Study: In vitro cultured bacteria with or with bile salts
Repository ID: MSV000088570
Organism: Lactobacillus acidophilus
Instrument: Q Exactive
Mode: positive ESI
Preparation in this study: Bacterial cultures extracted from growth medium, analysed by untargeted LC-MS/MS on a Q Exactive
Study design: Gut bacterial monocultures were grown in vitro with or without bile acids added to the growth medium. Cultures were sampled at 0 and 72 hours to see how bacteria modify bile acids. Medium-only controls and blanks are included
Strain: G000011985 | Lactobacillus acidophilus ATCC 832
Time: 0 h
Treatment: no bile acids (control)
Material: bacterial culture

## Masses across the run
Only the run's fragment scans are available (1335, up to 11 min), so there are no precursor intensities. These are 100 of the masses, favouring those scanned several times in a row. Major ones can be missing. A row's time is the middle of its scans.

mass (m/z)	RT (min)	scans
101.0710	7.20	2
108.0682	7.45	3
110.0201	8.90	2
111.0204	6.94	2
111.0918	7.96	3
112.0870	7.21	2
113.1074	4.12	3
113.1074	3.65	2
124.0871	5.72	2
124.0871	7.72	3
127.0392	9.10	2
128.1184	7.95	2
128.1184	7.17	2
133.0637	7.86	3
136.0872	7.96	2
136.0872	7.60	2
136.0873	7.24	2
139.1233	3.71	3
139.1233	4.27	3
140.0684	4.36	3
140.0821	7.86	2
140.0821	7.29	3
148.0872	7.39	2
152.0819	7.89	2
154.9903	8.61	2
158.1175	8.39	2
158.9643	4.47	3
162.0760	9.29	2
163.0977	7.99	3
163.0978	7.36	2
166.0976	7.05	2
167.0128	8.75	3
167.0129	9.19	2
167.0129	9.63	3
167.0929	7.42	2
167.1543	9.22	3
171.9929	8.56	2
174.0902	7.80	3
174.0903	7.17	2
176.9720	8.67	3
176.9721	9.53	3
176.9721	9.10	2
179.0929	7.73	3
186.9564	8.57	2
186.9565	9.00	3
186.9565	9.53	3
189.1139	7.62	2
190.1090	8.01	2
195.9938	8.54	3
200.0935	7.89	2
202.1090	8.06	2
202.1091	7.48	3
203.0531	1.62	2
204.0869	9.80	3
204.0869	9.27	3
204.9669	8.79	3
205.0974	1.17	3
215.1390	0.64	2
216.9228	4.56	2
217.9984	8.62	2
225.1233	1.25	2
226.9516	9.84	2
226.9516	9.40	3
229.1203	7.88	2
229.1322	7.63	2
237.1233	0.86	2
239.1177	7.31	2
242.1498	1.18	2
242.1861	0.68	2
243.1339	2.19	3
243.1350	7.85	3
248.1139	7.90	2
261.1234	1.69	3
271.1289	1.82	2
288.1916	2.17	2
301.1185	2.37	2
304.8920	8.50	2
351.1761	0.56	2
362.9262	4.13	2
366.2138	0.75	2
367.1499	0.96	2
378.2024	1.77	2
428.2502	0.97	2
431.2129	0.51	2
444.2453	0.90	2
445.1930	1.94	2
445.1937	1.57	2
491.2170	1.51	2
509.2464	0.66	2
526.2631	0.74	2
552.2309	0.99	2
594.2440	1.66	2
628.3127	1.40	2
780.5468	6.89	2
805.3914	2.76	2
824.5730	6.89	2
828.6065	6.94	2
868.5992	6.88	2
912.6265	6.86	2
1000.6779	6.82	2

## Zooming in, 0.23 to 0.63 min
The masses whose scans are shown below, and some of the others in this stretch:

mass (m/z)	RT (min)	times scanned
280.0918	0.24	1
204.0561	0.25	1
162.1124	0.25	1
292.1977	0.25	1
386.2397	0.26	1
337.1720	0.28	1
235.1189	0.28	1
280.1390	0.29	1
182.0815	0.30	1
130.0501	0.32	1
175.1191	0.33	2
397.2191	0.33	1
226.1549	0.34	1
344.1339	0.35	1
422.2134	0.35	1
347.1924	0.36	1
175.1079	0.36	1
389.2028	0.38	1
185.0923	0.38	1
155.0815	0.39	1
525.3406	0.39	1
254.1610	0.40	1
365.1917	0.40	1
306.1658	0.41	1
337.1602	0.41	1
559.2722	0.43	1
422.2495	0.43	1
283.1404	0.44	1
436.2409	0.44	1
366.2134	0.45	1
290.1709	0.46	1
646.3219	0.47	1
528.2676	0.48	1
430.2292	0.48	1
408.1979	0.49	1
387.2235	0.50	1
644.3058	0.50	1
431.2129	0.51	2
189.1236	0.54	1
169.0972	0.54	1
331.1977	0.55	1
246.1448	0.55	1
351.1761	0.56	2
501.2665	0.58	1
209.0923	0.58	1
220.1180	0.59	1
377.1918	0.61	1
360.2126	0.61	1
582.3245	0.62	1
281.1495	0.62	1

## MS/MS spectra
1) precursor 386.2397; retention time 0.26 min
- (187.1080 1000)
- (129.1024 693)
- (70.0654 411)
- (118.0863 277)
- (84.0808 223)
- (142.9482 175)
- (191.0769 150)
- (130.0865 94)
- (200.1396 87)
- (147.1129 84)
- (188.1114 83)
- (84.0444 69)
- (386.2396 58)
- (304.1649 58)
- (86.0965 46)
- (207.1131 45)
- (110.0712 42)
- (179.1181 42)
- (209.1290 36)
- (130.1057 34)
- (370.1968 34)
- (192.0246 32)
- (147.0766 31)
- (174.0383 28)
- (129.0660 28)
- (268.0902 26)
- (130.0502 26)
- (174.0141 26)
Ion C17H32N5O5+, likely [M+H]+ of C17H31N5O5; structure open. Confidence 0.92. Likely class: Polypeptides.
Peak assignments: m/z 70.0654 C4H8N+; m/z 84.0444 C4H6NO+; m/z 84.0808 C5H10N+; m/z 86.0965 C5H12N+; m/z 110.0712 C5H8N3+; m/z 118.0863 C5H12NO2+; m/z 129.1024 C6H13N2O+; m/z 130.0865 C6H12NO2+; m/z 147.1129 C6H15N2O2+; m/z 179.1181 C10H15N2O+; m/z 187.1080 C8H15N2O3+; m/z 191.0769 C5H11N4O4+; m/z 200.1396 C9H18N3O2+; m/z 207.1131 C11H15N2O2+; m/z 304.1649 C16H22N3O3+; m/z 386.2396 C17H32N5O5+ (precursor)
Candidates for C17H31N5O5 [M+H]+, with the chance of each: CC(NC(=O)C1CCCN1C(=O)C(C)NC(=O)C(N)CCCCN)C(=O)O (in silico) (0.14); CC(N)C(=O)NC(CCCCN)C(=O)N1CCCC1C(=O)NC(C)C(=O)O (in silico) (0.03); not listed (0.83)

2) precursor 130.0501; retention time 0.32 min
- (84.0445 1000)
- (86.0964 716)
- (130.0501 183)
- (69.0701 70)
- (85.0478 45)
Ion formula C5H8NO3+; adduct and structure open. Confidence 0.99. Likely class: Carboxylic acids and derivatives. Possibly formed in the source.
Peak assignments: m/z 84.0445 C4H6NO+; m/z 130.0501 C5H8NO3+ (precursor)

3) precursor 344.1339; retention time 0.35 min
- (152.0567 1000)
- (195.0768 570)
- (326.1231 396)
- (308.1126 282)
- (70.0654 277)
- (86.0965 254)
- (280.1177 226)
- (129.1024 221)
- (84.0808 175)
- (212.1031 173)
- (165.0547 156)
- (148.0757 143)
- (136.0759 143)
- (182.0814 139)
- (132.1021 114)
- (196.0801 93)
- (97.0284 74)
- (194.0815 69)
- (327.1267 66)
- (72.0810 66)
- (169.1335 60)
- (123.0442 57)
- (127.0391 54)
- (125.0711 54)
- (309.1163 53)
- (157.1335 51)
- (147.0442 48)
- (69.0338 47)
Tentative composition C15H22NO8+. Confidence 0.81.
Peak assignments: m/z 69.0338 C4H5O+; m/z 70.0654 C4H8N+; m/z 72.0810 C4H10N+; m/z 84.0808 C5H10N+; m/z 86.0965 C5H12N+; m/z 97.0284 C5H5O2+; m/z 123.0442 C7H7O2+; m/z 127.0391 C6H7O3+; m/z 132.1021 C6H14NO2+; m/z 136.0759 C8H10NO+; m/z 147.0442 C9H7O2+; m/z 148.0757 C9H10NO+; m/z 165.0547 C9H9O3+; m/z 182.0814 C9H12NO3+; m/z 194.0815 C10H12NO3+; m/z 280.1177 C14H18NO5+; m/z 308.1126 C15H18NO6+; m/z 326.1231 C15H20NO7+

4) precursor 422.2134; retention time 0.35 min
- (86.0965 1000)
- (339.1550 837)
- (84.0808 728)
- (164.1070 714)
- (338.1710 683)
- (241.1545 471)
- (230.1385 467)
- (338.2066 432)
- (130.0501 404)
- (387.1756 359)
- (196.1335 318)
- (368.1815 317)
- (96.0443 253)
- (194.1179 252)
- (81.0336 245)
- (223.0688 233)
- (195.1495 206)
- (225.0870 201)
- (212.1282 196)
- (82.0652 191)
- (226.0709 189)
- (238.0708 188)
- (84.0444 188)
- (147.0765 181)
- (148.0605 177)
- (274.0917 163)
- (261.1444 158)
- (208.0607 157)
Tentative composition C17H32N3O9+. Another ion of the same compound would help confirm this. Confidence 0.63.
Peak assignments: m/z 81.0336 C5H5O+; m/z 82.0652 C5H8N+; m/z 84.0444 C4H6NO+; m/z 84.0808 C5H10N+; m/z 86.0965 C5H12N+; m/z 96.0443 C5H6NO+; m/z 130.0501 C5H8NO3+; m/z 147.0765 C5H11N2O3+; m/z 148.0605 C5H10NO4+; m/z 164.1070 C10H14NO+; m/z 194.1179 C11H16NO2+; m/z 195.1495 C11H19N2O+; m/z 196.1335 C11H18NO2+; m/z 208.0607 C10H10NO4+; m/z 212.1282 C11H18NO3+; m/z 225.0870 C10H13N2O4+; m/z 226.0709 C10H12NO5+; m/z 230.1385 C11H20NO4+; m/z 241.1545 C12H21N2O3+; m/z 261.1444 C11H21N2O5+; m/z 274.0917 C11H16NO7+; m/z 338.1710 C16H24N3O5+; m/z 339.1550 C16H23N2O6+; m/z 368.1815 C17H26N3O6+; m/z 387.1756 C17H27N2O8+

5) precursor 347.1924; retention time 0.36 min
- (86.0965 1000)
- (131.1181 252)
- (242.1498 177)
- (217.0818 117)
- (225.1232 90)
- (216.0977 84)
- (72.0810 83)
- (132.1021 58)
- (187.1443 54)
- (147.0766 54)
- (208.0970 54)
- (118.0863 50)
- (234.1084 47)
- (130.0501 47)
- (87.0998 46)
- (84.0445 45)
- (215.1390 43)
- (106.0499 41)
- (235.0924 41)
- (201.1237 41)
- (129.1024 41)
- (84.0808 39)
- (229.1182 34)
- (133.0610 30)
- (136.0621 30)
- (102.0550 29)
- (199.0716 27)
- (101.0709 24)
Tentatively Ile-Gln-Ser, CCC(C)C(N)C(=O)NC(CCC(N)=O)C(=O)NC(CO)C(=O)O or a related isomer (C14H26N4O6, [M+H]+). Confidence 0.51. Likely class: Polypeptides.
Peak assignments: m/z 72.0810 C4H10N+; m/z 84.0445 C4H6NO+; m/z 86.0965 C5H12N+; m/z 106.0499 C3H8NO3+; m/z 118.0863 C5H12NO2+; m/z 129.1024 C6H13N2O+; m/z 130.0501 C5H8NO3+; m/z 131.1181 C6H15N2O+; m/z 132.1021 C6H14NO2+; m/z 147.0766 C5H11N2O3+; m/z 187.1443 C9H19N2O2+; m/z 201.1237 C9H17N2O3+; m/z 208.0970 C11H14NO3+; m/z 215.1390 C10H19N2O3+; m/z 216.0977 C8H14N3O4+; m/z 217.0818 C8H13N2O5+; m/z 225.1232 C11H17N2O3+; m/z 234.1084 C8H16N3O5+; m/z 235.0924 C8H15N2O6+; m/z 242.1498 C11H20N3O3+
Candidates for C14H26N4O6 [M+H]+, with the chance of each: Ile-Gln-Ser, CCC(C)C(N)C(=O)NC(CCC(N)=O)C(=O)NC(CO)C(=O)O (0.20); Leu-Gln-Ser, CC(C)CC(N)C(=O)NC(CCC(N)=O)C(=O)NC(CO)C(=O)O (0.12); not listed (0.68)

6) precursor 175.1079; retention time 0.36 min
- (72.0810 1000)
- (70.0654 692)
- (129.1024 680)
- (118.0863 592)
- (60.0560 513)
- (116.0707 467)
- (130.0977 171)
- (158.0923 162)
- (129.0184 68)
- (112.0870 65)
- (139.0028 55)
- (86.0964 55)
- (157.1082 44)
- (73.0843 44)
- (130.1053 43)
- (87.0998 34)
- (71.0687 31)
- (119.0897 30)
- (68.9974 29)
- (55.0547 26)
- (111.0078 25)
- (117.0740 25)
Ion formula C7H15N2O3+; adduct and structure open. Confidence 1.00. Likely class: Carboxylic acids and derivatives.
Peak assignments: m/z 70.0654 C4H8N+; m/z 72.0810 C4H10N+; m/z 86.0964 C5H12N+; m/z 116.0707 C5H10NO2+; m/z 118.0863 C5H12NO2+; m/z 129.1024 C6H13N2O+

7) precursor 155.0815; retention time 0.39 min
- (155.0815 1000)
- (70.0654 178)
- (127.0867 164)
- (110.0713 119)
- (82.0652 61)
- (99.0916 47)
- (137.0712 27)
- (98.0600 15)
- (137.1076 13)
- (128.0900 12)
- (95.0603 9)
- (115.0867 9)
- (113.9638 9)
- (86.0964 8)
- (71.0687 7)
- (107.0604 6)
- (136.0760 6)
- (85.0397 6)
[M+H]+ of C7H10N2O2; probably Cyclo-prolylglycine, O=C1NCC(=O)N2CCCC12 or a near isomer. Confidence 0.86. Likely class: Carboxylic acids and derivatives.
Peak assignments: m/z 70.0654 C4H8N+; m/z 82.0652 C5H8N+; m/z 95.0603 C5H7N2+; m/z 98.0600 C5H8NO+; m/z 99.0916 C5H11N2+; m/z 127.0867 C6H11N2O+; m/z 137.0712 C7H9N2O+; m/z 155.0815 C7H11N2O2+ (precursor)

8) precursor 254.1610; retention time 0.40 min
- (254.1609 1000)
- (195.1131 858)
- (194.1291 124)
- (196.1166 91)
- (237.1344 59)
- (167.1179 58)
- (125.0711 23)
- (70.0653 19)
Tentatively Verpacamide A, NC(N)=NCCCC1NC(=O)C2CCCN2C1=O or a related isomer (C11H19N5O2, [M+H]+). Confidence 0.60. Likely class: Carboxylic acids and derivatives.
Peak assignments: m/z 167.1179 C9H15N2O+; m/z 194.1291 C10H16N3O+; m/z 195.1131 C10H15N2O2+; m/z 237.1344 C11H17N4O2+; m/z 254.1609 C11H20N5O2+ (precursor)

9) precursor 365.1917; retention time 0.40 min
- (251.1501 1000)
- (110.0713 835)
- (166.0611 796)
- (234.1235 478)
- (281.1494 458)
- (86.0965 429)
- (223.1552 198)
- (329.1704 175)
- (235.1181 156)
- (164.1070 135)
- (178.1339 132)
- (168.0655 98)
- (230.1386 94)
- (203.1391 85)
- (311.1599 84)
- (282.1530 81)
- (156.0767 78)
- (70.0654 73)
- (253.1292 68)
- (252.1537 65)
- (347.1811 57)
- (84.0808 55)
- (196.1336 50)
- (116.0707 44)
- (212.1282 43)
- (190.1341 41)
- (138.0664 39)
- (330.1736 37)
Tentative composition C15H29N2O8+. This spectrum alone may not be enough to confirm it.

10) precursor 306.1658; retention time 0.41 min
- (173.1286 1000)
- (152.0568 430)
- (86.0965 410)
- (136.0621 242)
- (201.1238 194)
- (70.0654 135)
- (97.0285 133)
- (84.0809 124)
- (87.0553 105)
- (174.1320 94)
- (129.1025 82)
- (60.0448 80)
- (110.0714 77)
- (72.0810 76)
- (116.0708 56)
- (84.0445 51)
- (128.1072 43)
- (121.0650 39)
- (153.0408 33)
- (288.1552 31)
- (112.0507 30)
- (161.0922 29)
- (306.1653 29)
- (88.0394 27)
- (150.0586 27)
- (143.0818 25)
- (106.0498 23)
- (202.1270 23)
Ion C12H24N3O6+, likely [M+H]+ of C12H23N3O6; structure open. Confidence 0.92. Likely class: Polypeptides.
Peak assignments: m/z 60.0448 C2H6NO+; m/z 70.0654 C4H8N+; m/z 72.0810 C4H10N+; m/z 84.0445 C4H6NO+; m/z 84.0809 C5H10N+; m/z 86.0965 C5H12N+; m/z 87.0553 C3H7N2O+; m/z 97.0285 C5H5O2+; m/z 110.0714 C5H8N3+; m/z 116.0708 C5H10NO2+; m/z 128.1072 C7H14NO+; m/z 129.1025 C6H13N2O+; m/z 173.1286 C8H17N2O2+; m/z 201.1238 C9H17N2O3+; m/z 306.1653 C12H24N3O6+ (precursor)
Candidates for C12H23N3O6 [M+H]+, with the chance of each: Ser-Leu-Ser, CC(C)CC(NC(=O)C(N)CO)C(=O)NC(CO)C(=O)O (0.16); Ser-Ile-Ser, CCC(C)C(NC(=O)C(N)CO)C(=O)NC(CO)C(=O)O (0.04); not listed (0.80)

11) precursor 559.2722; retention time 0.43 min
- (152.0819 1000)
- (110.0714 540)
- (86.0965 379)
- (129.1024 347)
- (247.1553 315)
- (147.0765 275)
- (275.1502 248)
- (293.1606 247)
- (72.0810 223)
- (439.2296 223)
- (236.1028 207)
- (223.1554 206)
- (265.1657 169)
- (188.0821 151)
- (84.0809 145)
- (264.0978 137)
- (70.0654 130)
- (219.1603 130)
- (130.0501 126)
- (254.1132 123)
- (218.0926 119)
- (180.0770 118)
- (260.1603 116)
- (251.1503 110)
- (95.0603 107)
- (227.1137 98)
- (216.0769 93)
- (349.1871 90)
Ion C23H39N6O10+, likely [M+H]+ of C23H38N6O10; structure open. Confidence 0.77.
Peak assignments: m/z 70.0654 C4H8N+; m/z 72.0810 C4H10N+; m/z 84.0809 C5H10N+; m/z 86.0965 C5H12N+; m/z 95.0603 C5H7N2+; m/z 110.0714 C5H8N3+; m/z 129.1024 C6H13N2O+; m/z 130.0501 C5H8NO3+; m/z 147.0765 C5H11N2O3+; m/z 152.0819 C7H10N3O+; m/z 180.0770 C8H10N3O2+; m/z 188.0821 C10H10N3O+; m/z 216.0769 C11H10N3O2+; m/z 218.0926 C11H12N3O2+; m/z 219.1603 C12H19N4+; m/z 223.1554 C11H19N4O+; m/z 236.1028 C11H14N3O3+; m/z 247.1553 C13H19N4O+; m/z 251.1503 C12H19N4O2+; m/z 254.1132 C11H16N3O4+; m/z 260.1603 C11H22N3O4+; m/z 264.0978 C12H14N3O4+; m/z 275.1502 C14H19N4O2+

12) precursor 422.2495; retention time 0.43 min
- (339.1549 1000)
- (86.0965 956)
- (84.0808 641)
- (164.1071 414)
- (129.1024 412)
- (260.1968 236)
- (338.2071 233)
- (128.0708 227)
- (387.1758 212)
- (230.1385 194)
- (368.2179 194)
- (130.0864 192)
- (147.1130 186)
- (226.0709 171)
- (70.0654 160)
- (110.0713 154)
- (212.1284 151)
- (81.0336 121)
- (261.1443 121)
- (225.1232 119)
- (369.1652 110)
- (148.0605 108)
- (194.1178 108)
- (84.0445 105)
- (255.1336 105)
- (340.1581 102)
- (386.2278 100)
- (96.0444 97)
Ion C18H36N3O8+, likely [M+H]+ of C18H35N3O8; structure open. Confidence 0.87. Likely class: Carboxylic acids and derivatives.
Peak assignments: m/z 70.0654 C4H8N+; m/z 81.0336 C5H5O+; m/z 84.0445 C4H6NO+; m/z 84.0808 C5H10N+; m/z 86.0965 C5H12N+; m/z 96.0444 C5H6NO+; m/z 110.0713 C5H8N3+; m/z 128.0708 C6H10NO2+; m/z 129.1024 C6H13N2O+; m/z 130.0864 C6H12NO2+; m/z 147.1130 C6H15N2O2+; m/z 148.0605 C5H10NO4+; m/z 164.1071 C10H14NO+; m/z 194.1178 C11H16NO2+; m/z 212.1284 C11H18NO3+; m/z 225.1232 C11H17N2O3+; m/z 226.0709 C10H12NO5+; m/z 230.1385 C11H20NO4+; m/z 260.1968 C12H26N3O3+; m/z 261.1443 C11H21N2O5+; m/z 338.2071 C17H28N3O4+; m/z 368.2179 C18H30N3O5+; m/z 386.2278 C18H32N3O6+

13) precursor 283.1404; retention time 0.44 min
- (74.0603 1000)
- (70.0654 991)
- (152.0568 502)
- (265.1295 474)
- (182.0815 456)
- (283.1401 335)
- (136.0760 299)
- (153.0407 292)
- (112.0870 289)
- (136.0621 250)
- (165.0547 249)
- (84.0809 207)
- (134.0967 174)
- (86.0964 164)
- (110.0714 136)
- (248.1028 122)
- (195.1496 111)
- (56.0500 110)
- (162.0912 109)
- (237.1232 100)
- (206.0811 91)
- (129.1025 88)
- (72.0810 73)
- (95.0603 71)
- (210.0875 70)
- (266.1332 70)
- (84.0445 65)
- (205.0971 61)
Ion C12H19N4O4+, likely [M+H]+ of C12H18N4O4; structure open. Confidence 0.86. Likely class: Carboxylic acids and derivatives. This scan alone may not settle the call.
Peak assignments: m/z 56.0500 C3H6N+; m/z 70.0654 C4H8N+; m/z 72.0810 C4H10N+; m/z 74.0603 C3H8NO+; m/z 84.0445 C4H6NO+; m/z 84.0809 C5H10N+; m/z 86.0964 C5H12N+; m/z 95.0603 C5H7N2+; m/z 110.0714 C5H8N3+; m/z 112.0870 C5H10N3+; m/z 129.1025 C6H13N2O+; m/z 134.0967 C9H12N+; m/z 136.0760 C8H10NO+; m/z 153.0407 C5H5N4O2+; m/z 162.0912 C10H12NO+; m/z 165.0547 C9H9O3+; m/z 182.0815 C9H12NO3+; m/z 195.1496 C11H19N2O+; m/z 205.0971 C11H13N2O2+; m/z 206.0811 C11H12NO3+; m/z 210.0875 C9H12N3O3+; m/z 248.1028 C12H14N3O3+; m/z 265.1295 C12H17N4O3+; m/z 283.1401 C12H19N4O4+ (precursor)
Candidates for C12H18N4O4 [M+H]+, with the chance of each: N=C(N)NCCCC(C(=O)O)n1c(C=O)ccc1CO (in silico) (0.12); NC(N)=NCCCC(N=Cc1ccc(CO)o1)C(=O)O (0.08); not listed (0.80)

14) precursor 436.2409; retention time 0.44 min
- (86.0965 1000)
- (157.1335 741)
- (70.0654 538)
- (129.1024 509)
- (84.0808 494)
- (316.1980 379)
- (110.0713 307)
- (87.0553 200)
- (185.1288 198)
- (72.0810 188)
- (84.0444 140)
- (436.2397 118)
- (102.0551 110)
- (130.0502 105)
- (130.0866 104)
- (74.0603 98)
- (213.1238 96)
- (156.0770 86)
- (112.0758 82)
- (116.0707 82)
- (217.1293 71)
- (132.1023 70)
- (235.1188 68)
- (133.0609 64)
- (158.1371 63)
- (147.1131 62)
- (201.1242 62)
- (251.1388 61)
By mass alone: 157.1335 C8H17N2O+, 156.0770 C6H10N3O2+, 147.1131 C6H15N2O2+, 132.1023 C6H14NO2+, 130.0866 C6H12NO2+, 130.0502 C5H8NO3+, 129.1024 C6H13N2O+, 116.0707 C5H10NO2+, 112.0758 C6H10NO+, 110.0713 C5H8N3+, 102.0551 C4H8NO2+, 87.0553 C3H7N2O+, 86.0965 C5H12N+, 84.0808 C5H10N+, 84.0444 C4H6NO+, 74.0603 C3H8NO+, 72.0810 C4H10N+, 70.0654 C4H8N+. Possible markers: 110.0713 (histidine immonium), 86.0965 (leucine or isoleucine immonium), 84.0808 (lysine or pipecolate immonium).

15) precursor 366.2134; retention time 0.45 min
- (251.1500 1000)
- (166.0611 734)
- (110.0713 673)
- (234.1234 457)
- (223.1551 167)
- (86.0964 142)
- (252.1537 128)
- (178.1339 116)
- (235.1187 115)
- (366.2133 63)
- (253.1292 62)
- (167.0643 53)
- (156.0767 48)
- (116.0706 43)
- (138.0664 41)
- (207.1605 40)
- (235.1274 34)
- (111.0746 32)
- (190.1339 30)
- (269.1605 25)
Tentatively CC(C)CC(N)C(=O)NC(Cc1cnc[nH]1)C(=O)N1CCCC1C(=O)O or a related isomer (C17H27N5O4, [M+H]+). Confidence 0.52.
Peak assignments: m/z 86.0964 C5H12N+; m/z 110.0713 C5H8N3+; m/z 116.0706 C5H10NO2+; m/z 138.0664 C6H8N3O+; m/z 156.0767 C6H10N3O2+; m/z 166.0611 C7H8N3O2+; m/z 178.1339 C10H16N3+; m/z 223.1551 C11H19N4O+; m/z 234.1234 C12H16N3O2+; m/z 235.1187 C11H15N4O2+; m/z 251.1500 C12H19N4O2+; m/z 253.1292 C11H17N4O3+; m/z 366.2133 C17H28N5O4+ (precursor)
Candidates for C17H27N5O4 [M+H]+, with the chance of each: CC(C)CC(N)C(=O)NC(Cc1cnc[nH]1)C(=O)N1CCCC1C(=O)O (0.39); CCC(C)C(N)C(=O)NC(Cc1cnc[nH]1)C(=O)N1CCCC1C(=O)O (0.17); not listed (0.44)

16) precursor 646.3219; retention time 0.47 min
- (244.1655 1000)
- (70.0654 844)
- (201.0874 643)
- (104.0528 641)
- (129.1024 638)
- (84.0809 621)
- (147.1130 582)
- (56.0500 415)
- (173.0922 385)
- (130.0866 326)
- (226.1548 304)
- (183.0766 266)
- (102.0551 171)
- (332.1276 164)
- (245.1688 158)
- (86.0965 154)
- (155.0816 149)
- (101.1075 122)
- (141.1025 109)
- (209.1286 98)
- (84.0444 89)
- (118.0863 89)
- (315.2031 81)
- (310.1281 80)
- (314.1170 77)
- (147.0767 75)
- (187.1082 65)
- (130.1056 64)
[M+H]+ of C27H47N7O9S; probably CSCCC(NC(=O)C(C)NC(=O)C(N)CCC(=O)O)C(=O)NC(C)C(=O)N1CCCC1C(=O)NC(CCCCN)C(=O)O or a near isomer. Confidence 0.71. Likely class: Polypeptides.
Peak assignments: m/z 56.0500 C3H6N+; m/z 70.0654 C4H8N+; m/z 84.0444 C4H6NO+; m/z 84.0809 C5H10N+; m/z 86.0965 C5H12N+; m/z 101.1075 C5H13N2+; m/z 102.0551 C4H8NO2+; m/z 104.0528 C4H10NS+; m/z 118.0863 C5H12NO2+; m/z 129.1024 C6H13N2O+; m/z 130.0866 C6H12NO2+; m/z 141.1025 C7H13N2O+; m/z 147.0767 C5H11N2O3+; m/z 147.1130 C6H15N2O2+; m/z 155.0816 C7H11N2O2+; m/z 173.0922 C7H13N2O3+; m/z 183.0766 C8H11N2O3+; m/z 187.1082 C8H15N2O3+; m/z 201.0874 C8H13N2O4+; m/z 209.1286 C11H17N2O2+; m/z 226.1548 C11H20N3O2+; m/z 244.1655 C11H22N3O3+; m/z 310.1281 C15H20NO6+; m/z 315.2031 C14H27N4O4+

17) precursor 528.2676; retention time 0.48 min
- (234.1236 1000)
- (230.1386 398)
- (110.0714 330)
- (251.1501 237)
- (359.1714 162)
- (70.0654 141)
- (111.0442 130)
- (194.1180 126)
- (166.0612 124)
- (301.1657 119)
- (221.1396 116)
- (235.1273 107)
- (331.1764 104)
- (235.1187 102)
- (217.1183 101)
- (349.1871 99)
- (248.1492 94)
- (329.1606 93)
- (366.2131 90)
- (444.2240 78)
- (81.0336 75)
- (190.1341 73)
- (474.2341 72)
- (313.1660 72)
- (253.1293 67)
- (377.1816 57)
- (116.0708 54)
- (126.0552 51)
Ion C23H38N5O9+, likely [M+H]+ of C23H37N5O9; structure open. Confidence 0.80.
Peak assignments: m/z 70.0654 C4H8N+; m/z 81.0336 C5H5O+; m/z 110.0714 C5H8N3+; m/z 111.0442 C6H7O2+; m/z 116.0708 C5H10NO2+; m/z 126.0552 C6H8NO2+; m/z 166.0612 C7H8N3O2+; m/z 190.1341 C11H16N3+; m/z 194.1180 C11H16NO2+; m/z 217.1183 C9H17N2O4+; m/z 221.1396 C11H17N4O+; m/z 230.1386 C11H20NO4+; m/z 234.1236 C12H16N3O2+; m/z 248.1492 C11H22NO5+; m/z 329.1606 C16H25O7+; m/z 349.1871 C17H25N4O4+; m/z 359.1714 C17H27O8+; m/z 474.2341 C23H32N5O6+
Candidates for C23H37N5O9 [M+H]+, with the chance of each: CC(C)CC(NCC(=O)C(O)C(O)C(O)CO)C(=O)NC(Cc1cnc[nH]1)C(=O)N1CCCC1C(=O)O (in silico) (0.17); CCC(C)C(NCC(=O)C(O)C(O)C(O)CO)C(=O)NC(Cc1cnc[nH]1)C(=O)N1CCCC1C(=O)O (in silico) (0.03); not listed (0.80)

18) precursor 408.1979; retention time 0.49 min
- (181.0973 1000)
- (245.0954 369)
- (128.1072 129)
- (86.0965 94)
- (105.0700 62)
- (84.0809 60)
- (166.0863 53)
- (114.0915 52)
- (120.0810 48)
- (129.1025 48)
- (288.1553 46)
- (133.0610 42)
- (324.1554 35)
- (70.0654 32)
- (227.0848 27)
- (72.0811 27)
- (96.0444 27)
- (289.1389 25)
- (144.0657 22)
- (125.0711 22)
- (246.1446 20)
Tentative composition C16H30N3O9+. This scan alone may not settle the call. Confidence 0.72.
Peak assignments: m/z 84.0809 C5H10N+; m/z 86.0965 C5H12N+; m/z 105.0700 C8H9+; m/z 114.0915 C6H12NO+; m/z 120.0810 C8H10N+; m/z 128.1072 C7H14NO+; m/z 129.1025 C6H13N2O+; m/z 133.0610 C4H9N2O3+; m/z 166.0863 C9H12NO2+; m/z 181.0973 C9H13N2O2+; m/z 288.1553 C12H22N3O5+

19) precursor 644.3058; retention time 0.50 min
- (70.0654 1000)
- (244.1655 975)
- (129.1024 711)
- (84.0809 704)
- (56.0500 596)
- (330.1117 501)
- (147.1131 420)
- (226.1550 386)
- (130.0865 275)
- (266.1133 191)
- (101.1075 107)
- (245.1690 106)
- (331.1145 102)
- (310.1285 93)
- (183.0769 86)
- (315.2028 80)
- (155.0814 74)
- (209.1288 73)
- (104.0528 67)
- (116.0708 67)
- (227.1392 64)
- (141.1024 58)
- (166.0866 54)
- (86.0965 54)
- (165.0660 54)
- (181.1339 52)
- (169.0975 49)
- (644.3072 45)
Ion C27H46N7O9S+, likely [M+H]+ of C27H45N7O9S; structure open. Confidence 0.92. Likely class: Polypeptides.
Peak assignments: m/z 56.0500 C3H6N+; m/z 70.0654 C4H8N+; m/z 84.0809 C5H10N+; m/z 86.0965 C5H12N+; m/z 101.1075 C5H13N2+; m/z 104.0528 C4H10NS+; m/z 116.0708 C5H10NO2+; m/z 129.1024 C6H13N2O+; m/z 130.0865 C6H12NO2+; m/z 141.1024 C7H13N2O+; m/z 147.1131 C6H15N2O2+; m/z 155.0814 C7H11N2O2+; m/z 165.0660 C8H9N2O2+; m/z 169.0975 C8H13N2O2+; m/z 181.1339 C10H17N2O+; m/z 183.0769 C8H11N2O3+; m/z 209.1288 C11H17N2O2+; m/z 226.1550 C11H20N3O2+; m/z 227.1392 C11H19N2O3+; m/z 244.1655 C11H22N3O3+; m/z 266.1133 C12H16N3O4+; m/z 315.2028 C14H27N4O4+; m/z 330.1117 C13H20N3O5S+; m/z 644.3072 C27H46N7O9S+ (precursor)

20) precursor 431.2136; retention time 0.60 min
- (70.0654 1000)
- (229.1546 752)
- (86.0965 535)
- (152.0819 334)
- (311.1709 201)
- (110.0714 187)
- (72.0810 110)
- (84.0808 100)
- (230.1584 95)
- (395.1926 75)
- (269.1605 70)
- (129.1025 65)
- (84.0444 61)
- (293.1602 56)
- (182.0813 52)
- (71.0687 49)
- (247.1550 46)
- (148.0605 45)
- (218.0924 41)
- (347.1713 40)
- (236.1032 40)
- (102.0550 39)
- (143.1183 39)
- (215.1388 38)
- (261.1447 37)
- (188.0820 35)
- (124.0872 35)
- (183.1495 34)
Ion C18H31N4O8+, likely [M+H]+ of C18H30N4O8; structure open. Confidence 0.74.
Peak assignments: m/z 70.0654 C4H8N+; m/z 72.0810 C4H10N+; m/z 84.0444 C4H6NO+; m/z 84.0808 C5H10N+; m/z 86.0965 C5H12N+; m/z 110.0714 C5H8N3+; m/z 129.1025 C6H13N2O+; m/z 148.0605 C5H10NO4+; m/z 152.0819 C7H10N3O+; m/z 182.0813 C9H12NO3+; m/z 218.0924 C11H12N3O2+; m/z 229.1546 C11H21N2O3+; m/z 269.1605 C12H21N4O3+; m/z 395.1926 C18H27N4O6+
Candidates for C18H30N4O8 [M+H]+, with the chance of each: CC(C)CC(NC(=O)C(Cc1c[nH]cn1)NCC1(O)OC(CO)C(O)C1O)C(=O)O (in silico) (0.06); CC(C)CC(NC(=O)C(Cc1cnc[nH]1)NC1OC(CO)C(O)C(O)C1O)C(=O)O (0.05); CCC(C)C(NC(=O)C(Cc1c[nH]cn1)NCC1(O)OC(CO)C(O)C1O)C(=O)O (in silico) (0.03); not listed (0.86)

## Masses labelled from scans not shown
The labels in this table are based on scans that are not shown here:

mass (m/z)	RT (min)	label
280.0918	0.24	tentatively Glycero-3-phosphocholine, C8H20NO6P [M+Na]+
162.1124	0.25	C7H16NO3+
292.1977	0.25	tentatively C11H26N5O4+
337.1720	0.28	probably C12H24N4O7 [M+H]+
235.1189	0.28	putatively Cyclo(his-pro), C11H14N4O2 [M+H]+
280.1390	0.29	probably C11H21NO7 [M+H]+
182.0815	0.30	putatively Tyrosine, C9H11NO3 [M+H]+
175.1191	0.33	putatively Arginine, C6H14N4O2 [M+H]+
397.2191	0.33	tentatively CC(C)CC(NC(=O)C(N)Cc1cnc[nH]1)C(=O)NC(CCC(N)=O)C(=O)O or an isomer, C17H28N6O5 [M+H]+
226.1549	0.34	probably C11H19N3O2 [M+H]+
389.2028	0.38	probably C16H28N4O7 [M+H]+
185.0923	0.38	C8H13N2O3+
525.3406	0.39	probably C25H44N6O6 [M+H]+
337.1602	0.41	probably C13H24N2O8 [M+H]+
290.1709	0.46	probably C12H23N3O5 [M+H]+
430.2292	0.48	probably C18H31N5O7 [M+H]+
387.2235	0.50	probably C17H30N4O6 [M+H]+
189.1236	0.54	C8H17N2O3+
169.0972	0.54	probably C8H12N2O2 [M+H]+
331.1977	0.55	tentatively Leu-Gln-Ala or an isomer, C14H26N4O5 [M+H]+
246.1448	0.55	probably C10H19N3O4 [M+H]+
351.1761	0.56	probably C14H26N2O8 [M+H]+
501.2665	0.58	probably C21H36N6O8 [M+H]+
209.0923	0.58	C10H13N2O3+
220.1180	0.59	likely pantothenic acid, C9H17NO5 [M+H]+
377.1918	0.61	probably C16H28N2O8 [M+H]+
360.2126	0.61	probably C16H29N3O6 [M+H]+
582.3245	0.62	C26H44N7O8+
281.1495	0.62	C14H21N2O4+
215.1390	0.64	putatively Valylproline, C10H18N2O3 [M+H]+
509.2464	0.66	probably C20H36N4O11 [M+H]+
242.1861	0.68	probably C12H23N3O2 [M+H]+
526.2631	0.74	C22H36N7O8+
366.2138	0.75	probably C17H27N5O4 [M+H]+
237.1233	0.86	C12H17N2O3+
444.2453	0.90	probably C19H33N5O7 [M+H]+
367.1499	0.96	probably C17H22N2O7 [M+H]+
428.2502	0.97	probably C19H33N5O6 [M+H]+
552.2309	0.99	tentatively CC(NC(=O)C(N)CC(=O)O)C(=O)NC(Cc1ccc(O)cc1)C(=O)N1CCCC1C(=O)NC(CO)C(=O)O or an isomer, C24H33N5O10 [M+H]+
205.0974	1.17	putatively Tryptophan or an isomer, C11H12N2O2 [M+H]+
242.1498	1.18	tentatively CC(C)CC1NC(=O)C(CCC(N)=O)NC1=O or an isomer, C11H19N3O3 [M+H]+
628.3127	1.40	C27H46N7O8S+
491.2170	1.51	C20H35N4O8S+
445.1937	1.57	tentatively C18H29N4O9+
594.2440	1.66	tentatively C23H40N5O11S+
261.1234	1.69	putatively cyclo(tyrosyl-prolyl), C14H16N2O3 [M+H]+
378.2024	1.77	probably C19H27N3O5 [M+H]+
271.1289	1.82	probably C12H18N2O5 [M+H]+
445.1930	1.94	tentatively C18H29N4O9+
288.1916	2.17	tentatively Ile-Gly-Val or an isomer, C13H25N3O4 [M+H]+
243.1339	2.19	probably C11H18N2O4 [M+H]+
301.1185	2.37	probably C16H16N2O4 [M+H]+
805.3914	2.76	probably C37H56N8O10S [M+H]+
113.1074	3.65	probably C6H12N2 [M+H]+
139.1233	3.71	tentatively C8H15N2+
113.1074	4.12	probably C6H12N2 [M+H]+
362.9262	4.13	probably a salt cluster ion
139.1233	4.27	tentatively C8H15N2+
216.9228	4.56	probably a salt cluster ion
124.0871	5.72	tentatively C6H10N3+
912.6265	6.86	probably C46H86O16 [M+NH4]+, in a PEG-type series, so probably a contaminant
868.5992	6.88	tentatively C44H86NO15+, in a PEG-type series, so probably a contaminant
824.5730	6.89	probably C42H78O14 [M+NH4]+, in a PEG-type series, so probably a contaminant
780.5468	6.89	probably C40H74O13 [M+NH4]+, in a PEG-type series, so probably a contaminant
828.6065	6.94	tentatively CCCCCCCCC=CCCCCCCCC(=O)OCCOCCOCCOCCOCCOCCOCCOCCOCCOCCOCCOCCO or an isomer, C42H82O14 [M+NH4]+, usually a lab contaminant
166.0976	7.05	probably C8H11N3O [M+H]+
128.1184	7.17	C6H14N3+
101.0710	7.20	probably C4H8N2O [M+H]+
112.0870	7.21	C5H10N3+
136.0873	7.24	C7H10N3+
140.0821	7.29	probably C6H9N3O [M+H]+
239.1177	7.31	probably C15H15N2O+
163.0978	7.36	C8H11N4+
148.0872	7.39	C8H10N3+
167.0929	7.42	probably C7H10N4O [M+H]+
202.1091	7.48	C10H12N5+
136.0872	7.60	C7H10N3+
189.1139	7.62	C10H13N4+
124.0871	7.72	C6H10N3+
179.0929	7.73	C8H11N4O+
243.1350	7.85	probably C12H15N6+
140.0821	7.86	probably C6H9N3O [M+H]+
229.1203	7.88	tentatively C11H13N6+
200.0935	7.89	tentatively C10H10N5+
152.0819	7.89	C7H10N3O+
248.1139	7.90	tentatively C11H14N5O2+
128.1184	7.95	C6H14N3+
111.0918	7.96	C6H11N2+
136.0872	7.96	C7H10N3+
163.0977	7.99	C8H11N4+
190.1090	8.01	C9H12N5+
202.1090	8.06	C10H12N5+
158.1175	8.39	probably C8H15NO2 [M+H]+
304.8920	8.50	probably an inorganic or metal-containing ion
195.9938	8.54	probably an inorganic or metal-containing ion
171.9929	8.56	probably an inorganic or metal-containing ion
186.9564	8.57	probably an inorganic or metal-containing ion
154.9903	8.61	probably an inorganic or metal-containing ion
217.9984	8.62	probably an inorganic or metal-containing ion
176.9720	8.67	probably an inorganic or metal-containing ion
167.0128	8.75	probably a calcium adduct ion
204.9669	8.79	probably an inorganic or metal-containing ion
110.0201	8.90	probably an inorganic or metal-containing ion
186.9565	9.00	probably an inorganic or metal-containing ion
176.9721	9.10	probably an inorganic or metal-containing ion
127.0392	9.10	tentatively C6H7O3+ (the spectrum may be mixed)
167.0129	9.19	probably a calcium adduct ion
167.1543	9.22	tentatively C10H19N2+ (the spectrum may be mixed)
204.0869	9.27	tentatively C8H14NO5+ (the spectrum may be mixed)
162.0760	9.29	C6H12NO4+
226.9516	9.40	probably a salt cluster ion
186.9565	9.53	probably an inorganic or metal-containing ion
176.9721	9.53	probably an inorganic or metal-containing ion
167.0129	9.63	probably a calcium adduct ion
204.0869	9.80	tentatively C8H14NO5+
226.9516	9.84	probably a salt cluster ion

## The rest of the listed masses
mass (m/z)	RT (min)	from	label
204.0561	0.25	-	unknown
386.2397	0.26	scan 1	probably C17H31N5O5 [M+H]+
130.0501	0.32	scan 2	C5H8NO3+
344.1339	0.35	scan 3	tentatively C15H22NO8+
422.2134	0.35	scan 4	tentatively C17H32N3O9+
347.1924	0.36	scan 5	tentatively Ile-Gln-Ser or an isomer, C14H26N4O6 [M+H]+
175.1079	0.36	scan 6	C7H15N2O3+
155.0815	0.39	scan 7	likely Cyclo-prolylglycine or an isomer, C7H10N2O2 [M+H]+
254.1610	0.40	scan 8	tentatively Verpacamide A or an isomer, C11H19N5O2 [M+H]+
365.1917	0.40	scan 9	tentatively C15H29N2O8+
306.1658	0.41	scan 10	probably C12H23N3O6 [M+H]+
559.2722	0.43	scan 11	probably C23H38N6O10 [M+H]+
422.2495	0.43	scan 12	probably C18H35N3O8 [M+H]+
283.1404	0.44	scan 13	probably C12H18N4O4 [M+H]+
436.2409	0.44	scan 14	unknown
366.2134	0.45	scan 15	tentatively CC(C)CC(N)C(=O)NC(Cc1cnc[nH]1)C(=O)N1CCCC1C(=O)O or an isomer, C17H27N5O4 [M+H]+
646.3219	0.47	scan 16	likely CSCCC(NC(=O)C(C)NC(=O)C(N)CCC(=O)O)C(=O)NC(C)C(=O)N1CCCC1C(=O)NC(CCCCN)C(=O)O or an isomer, C27H47N7O9S [M+H]+
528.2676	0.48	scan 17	probably C23H37N5O9 [M+H]+
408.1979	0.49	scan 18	tentatively C16H30N3O9+
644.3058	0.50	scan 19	probably C27H45N7O9S [M+H]+
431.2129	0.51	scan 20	probably C18H30N4O8 [M+H]+
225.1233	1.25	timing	probably [M+H-NH3]+ of the molecule that gives 242.1498 (tentatively CC(C)CC1NC(=O)C(CCC(N)=O)NC1=O or an isomer)
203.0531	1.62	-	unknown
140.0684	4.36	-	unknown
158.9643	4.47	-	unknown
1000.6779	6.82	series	likely a PEG-type polymer or detergent, in a series with steps of C2H4O
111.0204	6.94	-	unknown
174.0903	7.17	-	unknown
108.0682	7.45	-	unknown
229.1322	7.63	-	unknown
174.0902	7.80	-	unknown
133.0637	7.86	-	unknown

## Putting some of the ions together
- At 1.18 min, 2 masses probably come from one molecule, tentatively CC(C)CC1NC(=O)C(CCC(N)=O)NC1=O or an isomer (C11H19N3O3): 242.1498 [M+H]+ and 225.1233 [M+H-NH3]+.